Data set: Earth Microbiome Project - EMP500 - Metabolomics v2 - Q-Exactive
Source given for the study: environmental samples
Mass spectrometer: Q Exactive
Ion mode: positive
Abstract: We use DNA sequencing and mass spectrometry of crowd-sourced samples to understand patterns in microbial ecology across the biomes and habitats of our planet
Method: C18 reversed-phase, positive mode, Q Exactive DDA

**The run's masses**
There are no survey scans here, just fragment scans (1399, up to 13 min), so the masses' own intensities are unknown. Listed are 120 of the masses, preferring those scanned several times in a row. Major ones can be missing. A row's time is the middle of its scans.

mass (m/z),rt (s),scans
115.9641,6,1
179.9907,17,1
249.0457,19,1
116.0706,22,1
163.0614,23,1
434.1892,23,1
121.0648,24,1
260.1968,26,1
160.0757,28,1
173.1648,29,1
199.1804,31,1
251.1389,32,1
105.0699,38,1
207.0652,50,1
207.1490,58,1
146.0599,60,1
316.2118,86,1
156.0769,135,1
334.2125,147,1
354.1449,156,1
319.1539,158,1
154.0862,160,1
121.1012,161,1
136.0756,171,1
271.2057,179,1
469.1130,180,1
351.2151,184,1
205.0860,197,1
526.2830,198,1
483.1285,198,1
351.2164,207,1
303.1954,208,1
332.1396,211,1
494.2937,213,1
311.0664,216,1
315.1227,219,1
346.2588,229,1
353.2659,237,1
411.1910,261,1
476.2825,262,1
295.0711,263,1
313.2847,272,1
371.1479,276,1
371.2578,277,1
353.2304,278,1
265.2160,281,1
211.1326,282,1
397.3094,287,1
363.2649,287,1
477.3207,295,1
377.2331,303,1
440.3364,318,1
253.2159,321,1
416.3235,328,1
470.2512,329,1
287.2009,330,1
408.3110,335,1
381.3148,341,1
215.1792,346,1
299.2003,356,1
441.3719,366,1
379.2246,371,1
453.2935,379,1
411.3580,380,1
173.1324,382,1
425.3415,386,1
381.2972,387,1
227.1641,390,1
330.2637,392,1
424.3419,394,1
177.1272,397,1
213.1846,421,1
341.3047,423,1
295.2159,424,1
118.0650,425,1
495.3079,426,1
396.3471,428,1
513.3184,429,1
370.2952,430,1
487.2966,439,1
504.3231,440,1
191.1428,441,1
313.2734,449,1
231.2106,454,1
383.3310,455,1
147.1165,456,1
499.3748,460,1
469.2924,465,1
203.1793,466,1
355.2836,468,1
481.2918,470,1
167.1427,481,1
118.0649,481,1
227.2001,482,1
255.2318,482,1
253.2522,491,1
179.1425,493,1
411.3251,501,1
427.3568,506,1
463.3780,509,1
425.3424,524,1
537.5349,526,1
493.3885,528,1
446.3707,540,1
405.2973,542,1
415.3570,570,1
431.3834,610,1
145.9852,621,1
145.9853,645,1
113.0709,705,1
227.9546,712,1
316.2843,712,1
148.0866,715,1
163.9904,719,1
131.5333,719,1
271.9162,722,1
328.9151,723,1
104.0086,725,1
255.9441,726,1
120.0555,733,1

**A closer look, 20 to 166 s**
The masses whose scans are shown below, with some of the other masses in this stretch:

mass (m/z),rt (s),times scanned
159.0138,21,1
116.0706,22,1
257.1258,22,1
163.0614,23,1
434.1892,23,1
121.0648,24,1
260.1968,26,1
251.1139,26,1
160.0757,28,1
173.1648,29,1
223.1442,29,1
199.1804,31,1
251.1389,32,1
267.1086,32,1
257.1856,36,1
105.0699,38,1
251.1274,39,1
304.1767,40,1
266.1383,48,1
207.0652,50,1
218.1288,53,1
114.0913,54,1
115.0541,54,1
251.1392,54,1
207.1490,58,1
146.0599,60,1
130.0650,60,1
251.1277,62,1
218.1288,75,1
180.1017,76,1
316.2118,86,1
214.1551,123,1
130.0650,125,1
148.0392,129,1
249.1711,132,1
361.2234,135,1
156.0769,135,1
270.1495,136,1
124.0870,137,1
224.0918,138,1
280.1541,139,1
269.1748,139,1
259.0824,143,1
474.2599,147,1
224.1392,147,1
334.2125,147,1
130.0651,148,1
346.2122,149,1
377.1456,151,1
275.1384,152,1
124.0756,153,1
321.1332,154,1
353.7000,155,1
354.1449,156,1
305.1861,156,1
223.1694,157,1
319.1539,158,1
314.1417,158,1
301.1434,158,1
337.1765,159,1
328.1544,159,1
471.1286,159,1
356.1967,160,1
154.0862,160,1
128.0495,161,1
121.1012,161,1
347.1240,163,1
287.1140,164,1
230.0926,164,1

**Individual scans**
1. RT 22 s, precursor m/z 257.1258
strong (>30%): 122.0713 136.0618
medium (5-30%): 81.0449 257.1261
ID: Ion formula probably C11H13N8+.
Chance of each structure for C11H12N8 [M+H]+:
- Cc1ncc(CNc2ncnc3nc[nH]c23)c(N)n1 (in silico): 0.10
- something else: 0.90
Assigned peaks:
- 81.0449 C4H5N2+
- 122.0713 C6H8N3+
- 136.0618 C5H6N5+
- 257.1261 C11H13N8+ (precursor)

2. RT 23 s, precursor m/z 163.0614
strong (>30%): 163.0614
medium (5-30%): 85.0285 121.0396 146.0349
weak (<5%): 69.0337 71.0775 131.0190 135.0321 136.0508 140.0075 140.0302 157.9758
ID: Ion C7H7N4O+, likely [M+H]+ of C7H6N4O; structure open.
Chance of each structure for C7H6N4O [M+H]+:
- 2-amino-4aH-pyrido[2,3-d]pyrimidin-4-one, NC1=NC(=O)C2C=CC=NC2=N1: 0.15
- 2-amino-5-methylpyrrolo[2,3-d]pyrimidin-4-one, CC1=C2C(=O)N=C(N)N=C2N=C1: 0.08
- 2-amino-4aH-pyrido[3,4-d]pyrimidin-4-one, NC1=NC(=O)C2C=CN=CC2=N1: 0.06
- 2-amino-3H-pyrido[4,3-d]pyrimidin-4-one, Nc1nc2ccncc2c(=O)[nH]1: 0.04
- something else: 0.67
Assigned peaks:
- 69.0337 C4H5O+ loss of C3H2N4
- 121.0396 C6H5N2O+ loss of CH2N2
- 136.0508 C6H6N3O+ loss of HCN
- 146.0349 C7H4N3O+ loss of NH3
- 163.0614 C7H7N4O+ (precursor)

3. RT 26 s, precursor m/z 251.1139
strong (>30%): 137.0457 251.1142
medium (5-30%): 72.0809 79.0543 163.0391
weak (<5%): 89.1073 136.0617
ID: Ion formula probably C11H15N4O3+.
Assigned peaks:
- 72.0809 C4H10N+
- 79.0543 C6H7+
- 137.0457 C5H5N4O+
- 163.0391 C9H7O3+ loss of C2H8N4
- 251.1142 C11H15N4O3+ (precursor)

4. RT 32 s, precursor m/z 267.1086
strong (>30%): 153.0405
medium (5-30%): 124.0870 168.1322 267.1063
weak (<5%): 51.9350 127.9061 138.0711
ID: Ion C11H15N4O4+, likely [M+H]+ of C11H14N4O4; structure open.
Assigned peaks:
- 124.0870 C6H10N3+
- 153.0405 C5H5N4O2+
- 267.1063 C11H15N4O4+ (precursor)

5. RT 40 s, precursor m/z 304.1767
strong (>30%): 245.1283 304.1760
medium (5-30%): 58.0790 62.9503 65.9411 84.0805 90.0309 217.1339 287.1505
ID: Ion C15H22N5O2+, likely [M+H]+ of C15H21N5O2; structure open.
Chance of each structure for C15H21N5O2 [M+H]+:
- N=C(N)NCCCC1NC(=O)C(Cc2ccccc2)NC1=O: 0.35
- something else: 0.65
Assigned peaks:
- 84.0805 C5H10N+
- 217.1339 C13H17N2O+ loss of C2H5N3O
- 245.1283 C14H17N2O2+ loss of CH5N3
- 287.1505 C15H19N4O2+ loss of NH3
- 304.1760 C15H22N5O2+ (precursor)

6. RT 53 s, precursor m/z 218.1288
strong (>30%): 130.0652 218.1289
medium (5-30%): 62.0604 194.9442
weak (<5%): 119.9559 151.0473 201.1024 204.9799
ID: Level 4: C12H15N3O | [M+H]+.
Assigned peaks:
- 62.0604 C2H8NO+
- 130.0652 C9H8N+ loss of C3H8N2O
- 201.1024 C12H13N2O+ loss of NH3
- 218.1289 C12H16N3O+ (precursor)

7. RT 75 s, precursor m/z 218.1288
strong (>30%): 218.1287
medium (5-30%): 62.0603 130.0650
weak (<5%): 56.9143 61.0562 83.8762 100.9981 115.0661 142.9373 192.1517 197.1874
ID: Small ions: 130.0650 C9H8N+. Possible markers: 130.0650 (indole methylene). Formula candidates: C12H16N3O+ 0.22.

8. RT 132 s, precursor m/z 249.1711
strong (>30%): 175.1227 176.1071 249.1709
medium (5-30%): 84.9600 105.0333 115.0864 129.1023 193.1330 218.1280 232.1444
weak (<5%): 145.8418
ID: Ion C13H21N4O+, likely [M+H]+ of C13H20N4O; structure open. Likely class: Benzene and substituted derivatives.
Assigned peaks:
- 105.0333 C7H5O+
- 115.0864 C5H11N2O+
- 129.1023 C6H13N2O+
- 175.1227 C11H15N2+ loss of C2H6N2O
- 176.1071 C11H14NO+ loss of C2H7N3
- 193.1330 C11H17N2O+ loss of C2H4N2
- 218.1280 C12H16N3O+ loss of CH5N
- 232.1444 C13H18N3O+ loss of NH3
- 249.1709 C13H21N4O+ (precursor)

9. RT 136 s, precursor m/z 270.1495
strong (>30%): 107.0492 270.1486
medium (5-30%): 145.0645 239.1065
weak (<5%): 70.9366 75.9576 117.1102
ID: Composition C17H20NO2+; not identified further. Likely class: Isoquinolines and derivatives.
Assigned peaks:
- 107.0492 C7H7O+
- 145.0645 C10H9O+
- 239.1065 C16H15O2+ loss of CH5N
- 270.1486 C17H20NO2+ (precursor)

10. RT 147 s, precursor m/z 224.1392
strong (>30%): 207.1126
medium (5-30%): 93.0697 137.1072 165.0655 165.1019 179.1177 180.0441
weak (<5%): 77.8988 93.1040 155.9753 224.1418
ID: Ion C11H18N3O2+, likely [M+H]+ of C11H17N3O2; structure open.
Chance of each structure for C11H17N3O2 [M+H]+:
- 3-[6-(2-methylpropyl)-2-oxo-1H-pyrazin-3-yl]propanamide, CC(C)Cc1cnc(CCC(N)=O)c(=O)[nH]1: 0.11
- Aspergillusine A, CC(C)Cc1cc(=O)[nH]c(CCC(N)=O)n1: 0.07
- something else: 0.82
Assigned peaks:
- 93.0697 C7H9+
- 137.1072 C8H13N2+ loss of C3H5NO2
- 165.0655 C8H9N2O2+ loss of C3H9N
- 165.1019 C9H13N2O+ loss of C2H5NO
- 179.1177 C10H15N2O+ loss of CH3NO
- 207.1126 C11H15N2O2+ loss of NH3
- 224.1418 C11H18N3O2+ (precursor)

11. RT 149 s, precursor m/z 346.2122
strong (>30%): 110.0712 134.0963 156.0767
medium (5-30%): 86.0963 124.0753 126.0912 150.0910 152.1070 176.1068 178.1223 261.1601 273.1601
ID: Composition C19H28N3O3+; not identified further. This scan alone may not settle the call.
Assigned peaks:
- 86.0963 C5H12N+
- 110.0712 C5H8N3+
- 124.0753 C7H10NO+
- 126.0912 C7H12NO+
- 134.0963 C9H12N+
- 150.0910 C9H12NO+
- 152.1070 C9H14NO+
- 156.0767 C6H10N3O2+
- 176.1068 C11H14NO+
- 178.1223 C11H16NO+
- 261.1601 C15H21N2O2+ loss of C4H7NO
- 273.1601 C16H21N2O2+ loss of C3H7NO

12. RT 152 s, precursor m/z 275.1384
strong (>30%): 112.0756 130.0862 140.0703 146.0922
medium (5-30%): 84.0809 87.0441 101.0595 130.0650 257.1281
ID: Ion C15H19N2O3+, likely [M+H]+ of C15H18N2O3; structure open.
Chance of each structure for C15H18N2O3 [M+H]+:
- O=C(O)CCCCNCC(=O)c1c[nH]c2ccccc12 (in silico): 0.10
- something else: 0.90
Assigned peaks:
- 84.0809 C5H10N+
- 87.0441 C4H7O2+
- 101.0595 C5H9O2+
- 112.0756 C6H10NO+
- 130.0650 C9H8N+
- 130.0862 C6H12NO2+
- 140.0703 C7H10NO2+
- 257.1281 C15H17N2O2+ loss of H2O

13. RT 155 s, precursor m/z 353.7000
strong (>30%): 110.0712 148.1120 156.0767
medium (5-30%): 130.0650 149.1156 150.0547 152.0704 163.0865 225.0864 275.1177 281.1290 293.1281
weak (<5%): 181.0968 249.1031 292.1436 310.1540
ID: Small ions: 152.0704 C8H10NO2+, 148.1120 C10H14N+, 130.0650 C9H8N+, 110.0712 C5H8N3+. Possible markers: 110.0712 (histidine immonium).

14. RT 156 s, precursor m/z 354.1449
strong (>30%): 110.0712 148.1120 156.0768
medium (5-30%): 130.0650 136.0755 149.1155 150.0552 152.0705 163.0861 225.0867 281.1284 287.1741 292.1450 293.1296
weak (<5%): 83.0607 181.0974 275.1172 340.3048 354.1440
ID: [M+H]+ of C19H19N3O4; best candidate, uncertain: Cc1ncc(CO)c(C2NC(C(=O)O)Cc3c2[nH]c2ccccc32)c1O.
Chance of each structure for C19H19N3O4 [M+H]+:
- Cc1ncc(CO)c(C2NC(C(=O)O)Cc3c2[nH]c2ccccc32)c1O: 0.53
- something else: 0.47
Assigned peaks:
- 83.0607 C4H7N2+
- 110.0712 C5H8N3+
- 130.0650 C9H8N+
- 136.0755 C8H10NO+
- 148.1120 C10H14N+
- 150.0552 C8H8NO2+
- 152.0705 C8H10NO2+
- 156.0768 C6H10N3O2+
- 163.0861 C9H11N2O+
- 181.0974 C9H13N2O2+
- 225.0867 C10H13N2O4+
- 275.1172 C18H15N2O+ loss of CH5NO3
- 281.1284 C17H17N2O2+ loss of C2H3NO2
- 292.1450 C18H18N3O+ loss of CH2O3
- 354.1440 C19H20N3O4+ (precursor)

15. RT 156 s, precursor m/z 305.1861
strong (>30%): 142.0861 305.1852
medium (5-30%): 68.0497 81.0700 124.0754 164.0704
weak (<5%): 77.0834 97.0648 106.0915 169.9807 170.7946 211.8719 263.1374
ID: Ion formula probably C17H25N2O3+.
Assigned peaks:
- 68.0497 C4H6N+
- 81.0700 C6H9+
- 97.0648 C6H9O+
- 124.0754 C7H10NO+
- 142.0861 C7H12NO2+
- 164.0704 C9H10NO2+
- 305.1852 C17H25N2O3+ (precursor)

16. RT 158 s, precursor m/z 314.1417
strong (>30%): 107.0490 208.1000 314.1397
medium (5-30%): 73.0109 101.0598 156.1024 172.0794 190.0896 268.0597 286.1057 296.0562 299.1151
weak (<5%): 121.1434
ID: Formula candidates: C15H24NO4S+ 0.79. Top candidate: [M+H]+ of C15H23NO4S. Under C15H24NO4S+: fragment formulas: 208.1000 C8H18NO3S+, 190.0896 C8H16NO2S+, 172.0794 C8H14NOS+, 156.1024 C8H14NO2+, 107.0490 C7H7O+, 101.0598 C5H9O2+, 73.0109 C3H5S+.

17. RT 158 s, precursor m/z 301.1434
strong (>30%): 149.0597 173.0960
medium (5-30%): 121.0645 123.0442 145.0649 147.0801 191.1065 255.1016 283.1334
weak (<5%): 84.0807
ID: Composition C18H21O4+; not identified further.
Assigned peaks:
- 121.0645 C8H9O+
- 123.0442 C7H7O2+
- 145.0649 C10H9O+
- 147.0801 C10H11O+
- 149.0597 C9H9O2+
- 173.0960 C12H13O+
- 191.1065 C12H15O2+
- 255.1016 C16H15O3+ loss of C2H6O
- 283.1334 C18H19O3+ loss of H2O

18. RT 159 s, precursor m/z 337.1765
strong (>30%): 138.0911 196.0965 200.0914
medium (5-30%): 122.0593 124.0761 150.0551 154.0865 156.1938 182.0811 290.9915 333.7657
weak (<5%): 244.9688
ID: Small ions: 154.0865 C8H12NO2+, 138.0911 C8H12NO+, 124.0761 C7H10NO+. Formula candidates: C17H25N2O5+ 0.13.

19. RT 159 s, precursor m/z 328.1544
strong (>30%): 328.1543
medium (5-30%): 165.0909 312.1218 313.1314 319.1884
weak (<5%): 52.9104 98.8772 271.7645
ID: Composition C19H22NO4+; not identified further.

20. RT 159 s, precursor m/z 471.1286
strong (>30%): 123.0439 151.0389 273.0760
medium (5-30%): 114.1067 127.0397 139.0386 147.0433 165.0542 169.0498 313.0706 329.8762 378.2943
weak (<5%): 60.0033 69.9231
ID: Ion formula probably C24H23O10+.
Assigned peaks:
- 123.0439 C7H7O2+
- 127.0397 C6H7O3+
- 139.0386 C7H7O3+
- 147.0433 C9H7O2+
- 151.0389 C8H7O3+
- 165.0542 C9H9O3+
- 169.0498 C8H9O4+
- 273.0760 C15H13O5+
- 313.0706 C17H13O6+

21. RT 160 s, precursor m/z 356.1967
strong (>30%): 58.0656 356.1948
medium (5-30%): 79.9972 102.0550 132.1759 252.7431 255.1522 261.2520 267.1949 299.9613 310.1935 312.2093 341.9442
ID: Small ions: 102.0550 C4H8NO2+, 58.0656 C3H8N+.

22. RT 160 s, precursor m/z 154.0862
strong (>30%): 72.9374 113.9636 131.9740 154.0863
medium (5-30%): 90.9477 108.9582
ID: Composition C8H12NO2+; not identified further. This ion alone may not settle the call. Much of the strong signal is not assigned to this ion.

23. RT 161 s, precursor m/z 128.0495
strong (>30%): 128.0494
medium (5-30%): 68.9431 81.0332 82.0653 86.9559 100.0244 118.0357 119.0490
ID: Ion formula probably C9H6N+. This ion alone may not settle the call.

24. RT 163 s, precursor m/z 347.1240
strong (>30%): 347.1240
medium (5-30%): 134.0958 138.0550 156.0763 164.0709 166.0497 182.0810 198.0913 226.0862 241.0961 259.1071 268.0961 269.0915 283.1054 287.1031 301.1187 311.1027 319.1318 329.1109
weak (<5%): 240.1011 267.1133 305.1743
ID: Ion C17H19N2O6+, likely [M+H]+ of C17H18N2O6; structure open.
Assigned peaks:
- 134.0958 C9H12N+
- 138.0550 C7H8NO2+
- 164.0709 C9H10NO2+
- 166.0497 C8H8NO3+
- 182.0810 C9H12NO3+
- 198.0913 C13H12NO+
- 226.0862 C14H12NO2+
- 240.1011 C15H14NO2+
- 241.0961 C14H13N2O2+
- 259.1071 C14H15N2O3+ loss of C3H4O3
- 267.1133 C16H15N2O2+ loss of CH4O4
- 268.0961 C16H14NO3+ loss of CH5NO3
- 269.0915 C15H13N2O3+ loss of C2H6O3
- 283.1054 C13H17NO6+•
- 287.1031 C15H15N2O4+ loss of C2H4O2
- 301.1187 C16H17N2O4+ loss of CH2O2
- 311.1027 C17H15N2O4+ loss of 2 H2O
- 347.1240 C17H19N2O6+ (precursor)

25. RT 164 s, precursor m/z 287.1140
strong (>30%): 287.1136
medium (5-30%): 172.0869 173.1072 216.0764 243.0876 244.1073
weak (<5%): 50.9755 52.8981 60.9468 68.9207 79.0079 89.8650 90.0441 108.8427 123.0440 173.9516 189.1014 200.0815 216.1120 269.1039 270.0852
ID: [M+H]+ of C14H14N4O3; best candidate, uncertain: 10-(2-hydroxyethyl)-7,8-dimethylbenzo[g]pteridine-2,4-dione, Cc1cc2nc3c(=O)[nH]c(=O)nc-3n(CCO)c2cc1C. Likely class: Pteridines and derivatives.
Chance of each structure for C14H14N4O3 [M+H]+:
- 10-(2-hydroxyethyl)-7,8-dimethylbenzo[g]pteridine-2,4-dione, Cc1cc2nc3c(=O)[nH]c(=O)nc-3n(CCO)c2cc1C: 0.65
- something else: 0.35
Assigned peaks:
- 123.0440 C7H7O2+
- 172.0869 C10H10N3+
- 173.1072 C11H13N2+
- 189.1014 C11H13N2O+ loss of C3H2N2O2
- 200.0815 C11H10N3O+ loss of C3H5NO2
- 216.0764 C11H10N3O2+ loss of C3H5NO
- 243.0876 C12H11N4O2+ loss of C2H4O
- 244.1073 C13H14N3O2+ loss of HNCO
- 269.1039 C14H13N4O2+ loss of H2O
- 287.1136 C14H15N4O3+ (precursor)

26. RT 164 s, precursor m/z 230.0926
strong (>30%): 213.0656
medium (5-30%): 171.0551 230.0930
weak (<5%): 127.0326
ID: Ion C12H12N3O2+, likely [M+H]+ of C12H11N3O2; structure open.
Assigned peaks:
- 171.0551 C10H7N2O+ loss of C2H5NO
- 213.0656 C12H9N2O2+ loss of NH3
- 230.0930 C12H12N3O2+ (precursor)

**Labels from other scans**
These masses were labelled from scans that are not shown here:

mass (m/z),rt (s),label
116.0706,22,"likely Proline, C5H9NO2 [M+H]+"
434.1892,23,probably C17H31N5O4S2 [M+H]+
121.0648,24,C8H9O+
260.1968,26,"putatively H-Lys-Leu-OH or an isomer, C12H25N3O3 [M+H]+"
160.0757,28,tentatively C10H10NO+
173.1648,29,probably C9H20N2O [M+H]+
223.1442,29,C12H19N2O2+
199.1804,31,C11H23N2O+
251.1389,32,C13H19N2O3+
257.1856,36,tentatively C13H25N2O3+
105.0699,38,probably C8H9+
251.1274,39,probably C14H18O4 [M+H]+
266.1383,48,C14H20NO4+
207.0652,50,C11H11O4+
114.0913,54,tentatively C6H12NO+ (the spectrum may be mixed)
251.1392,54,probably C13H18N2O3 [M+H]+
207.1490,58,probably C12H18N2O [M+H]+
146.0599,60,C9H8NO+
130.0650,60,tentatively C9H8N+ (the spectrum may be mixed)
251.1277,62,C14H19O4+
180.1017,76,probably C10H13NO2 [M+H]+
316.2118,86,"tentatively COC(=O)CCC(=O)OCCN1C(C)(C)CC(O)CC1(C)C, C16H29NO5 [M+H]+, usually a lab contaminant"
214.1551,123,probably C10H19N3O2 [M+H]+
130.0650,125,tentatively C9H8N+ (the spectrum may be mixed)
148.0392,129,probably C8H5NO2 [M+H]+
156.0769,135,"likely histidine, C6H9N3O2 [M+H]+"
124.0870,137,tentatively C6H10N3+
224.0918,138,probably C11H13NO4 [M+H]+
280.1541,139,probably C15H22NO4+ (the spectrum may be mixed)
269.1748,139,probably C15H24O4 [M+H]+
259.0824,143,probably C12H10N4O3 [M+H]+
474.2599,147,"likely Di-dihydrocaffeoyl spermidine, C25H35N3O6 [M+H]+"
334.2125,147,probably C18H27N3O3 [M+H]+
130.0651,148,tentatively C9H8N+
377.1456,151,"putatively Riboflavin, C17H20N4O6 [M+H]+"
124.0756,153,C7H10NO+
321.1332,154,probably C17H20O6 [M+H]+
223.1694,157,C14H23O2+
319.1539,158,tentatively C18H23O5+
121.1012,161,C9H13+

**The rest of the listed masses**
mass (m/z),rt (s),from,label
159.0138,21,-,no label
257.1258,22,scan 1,tentatively C11H13N8+
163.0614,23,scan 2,probably C7H6N4O [M+H]+
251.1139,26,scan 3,tentatively C11H15N4O3+
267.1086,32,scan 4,probably C11H14N4O4 [M+H]+
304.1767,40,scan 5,probably C15H21N5O2 [M+H]+
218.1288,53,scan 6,probably C12H15N3O [M+H]+
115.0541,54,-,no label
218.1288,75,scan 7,no label
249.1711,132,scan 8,probably C13H20N4O [M+H]+
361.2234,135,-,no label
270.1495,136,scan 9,C17H20NO2+
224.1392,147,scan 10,probably C11H17N3O2 [M+H]+
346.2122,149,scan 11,probably C19H28N3O3+
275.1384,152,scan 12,probably C15H18N2O3 [M+H]+
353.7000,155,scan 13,no label
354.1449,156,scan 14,"tentatively Cc1ncc(CO)c(C2NC(C(=O)O)Cc3c2[nH]c2ccccc32)c1O, C19H19N3O4 [M+H]+"
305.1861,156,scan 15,tentatively C17H25N2O3+
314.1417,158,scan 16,no label
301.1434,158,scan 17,C18H21O4+
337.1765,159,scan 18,no label
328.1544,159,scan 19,probably C19H22NO4+
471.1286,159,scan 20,tentatively C24H23O10+
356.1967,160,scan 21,no label
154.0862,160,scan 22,probably C8H12NO2+ (the spectrum may be mixed)
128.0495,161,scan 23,tentatively C9H6N+
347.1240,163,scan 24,probably C17H18N2O6 [M+H]+
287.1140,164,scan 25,"tentatively 10-(2-hydroxyethyl)-7,8-dimethylbenzo[g]pteridine-2,4-dione, C14H14N4O3 [M+H]+"
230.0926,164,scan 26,probably C12H11N3O2 [M+H]+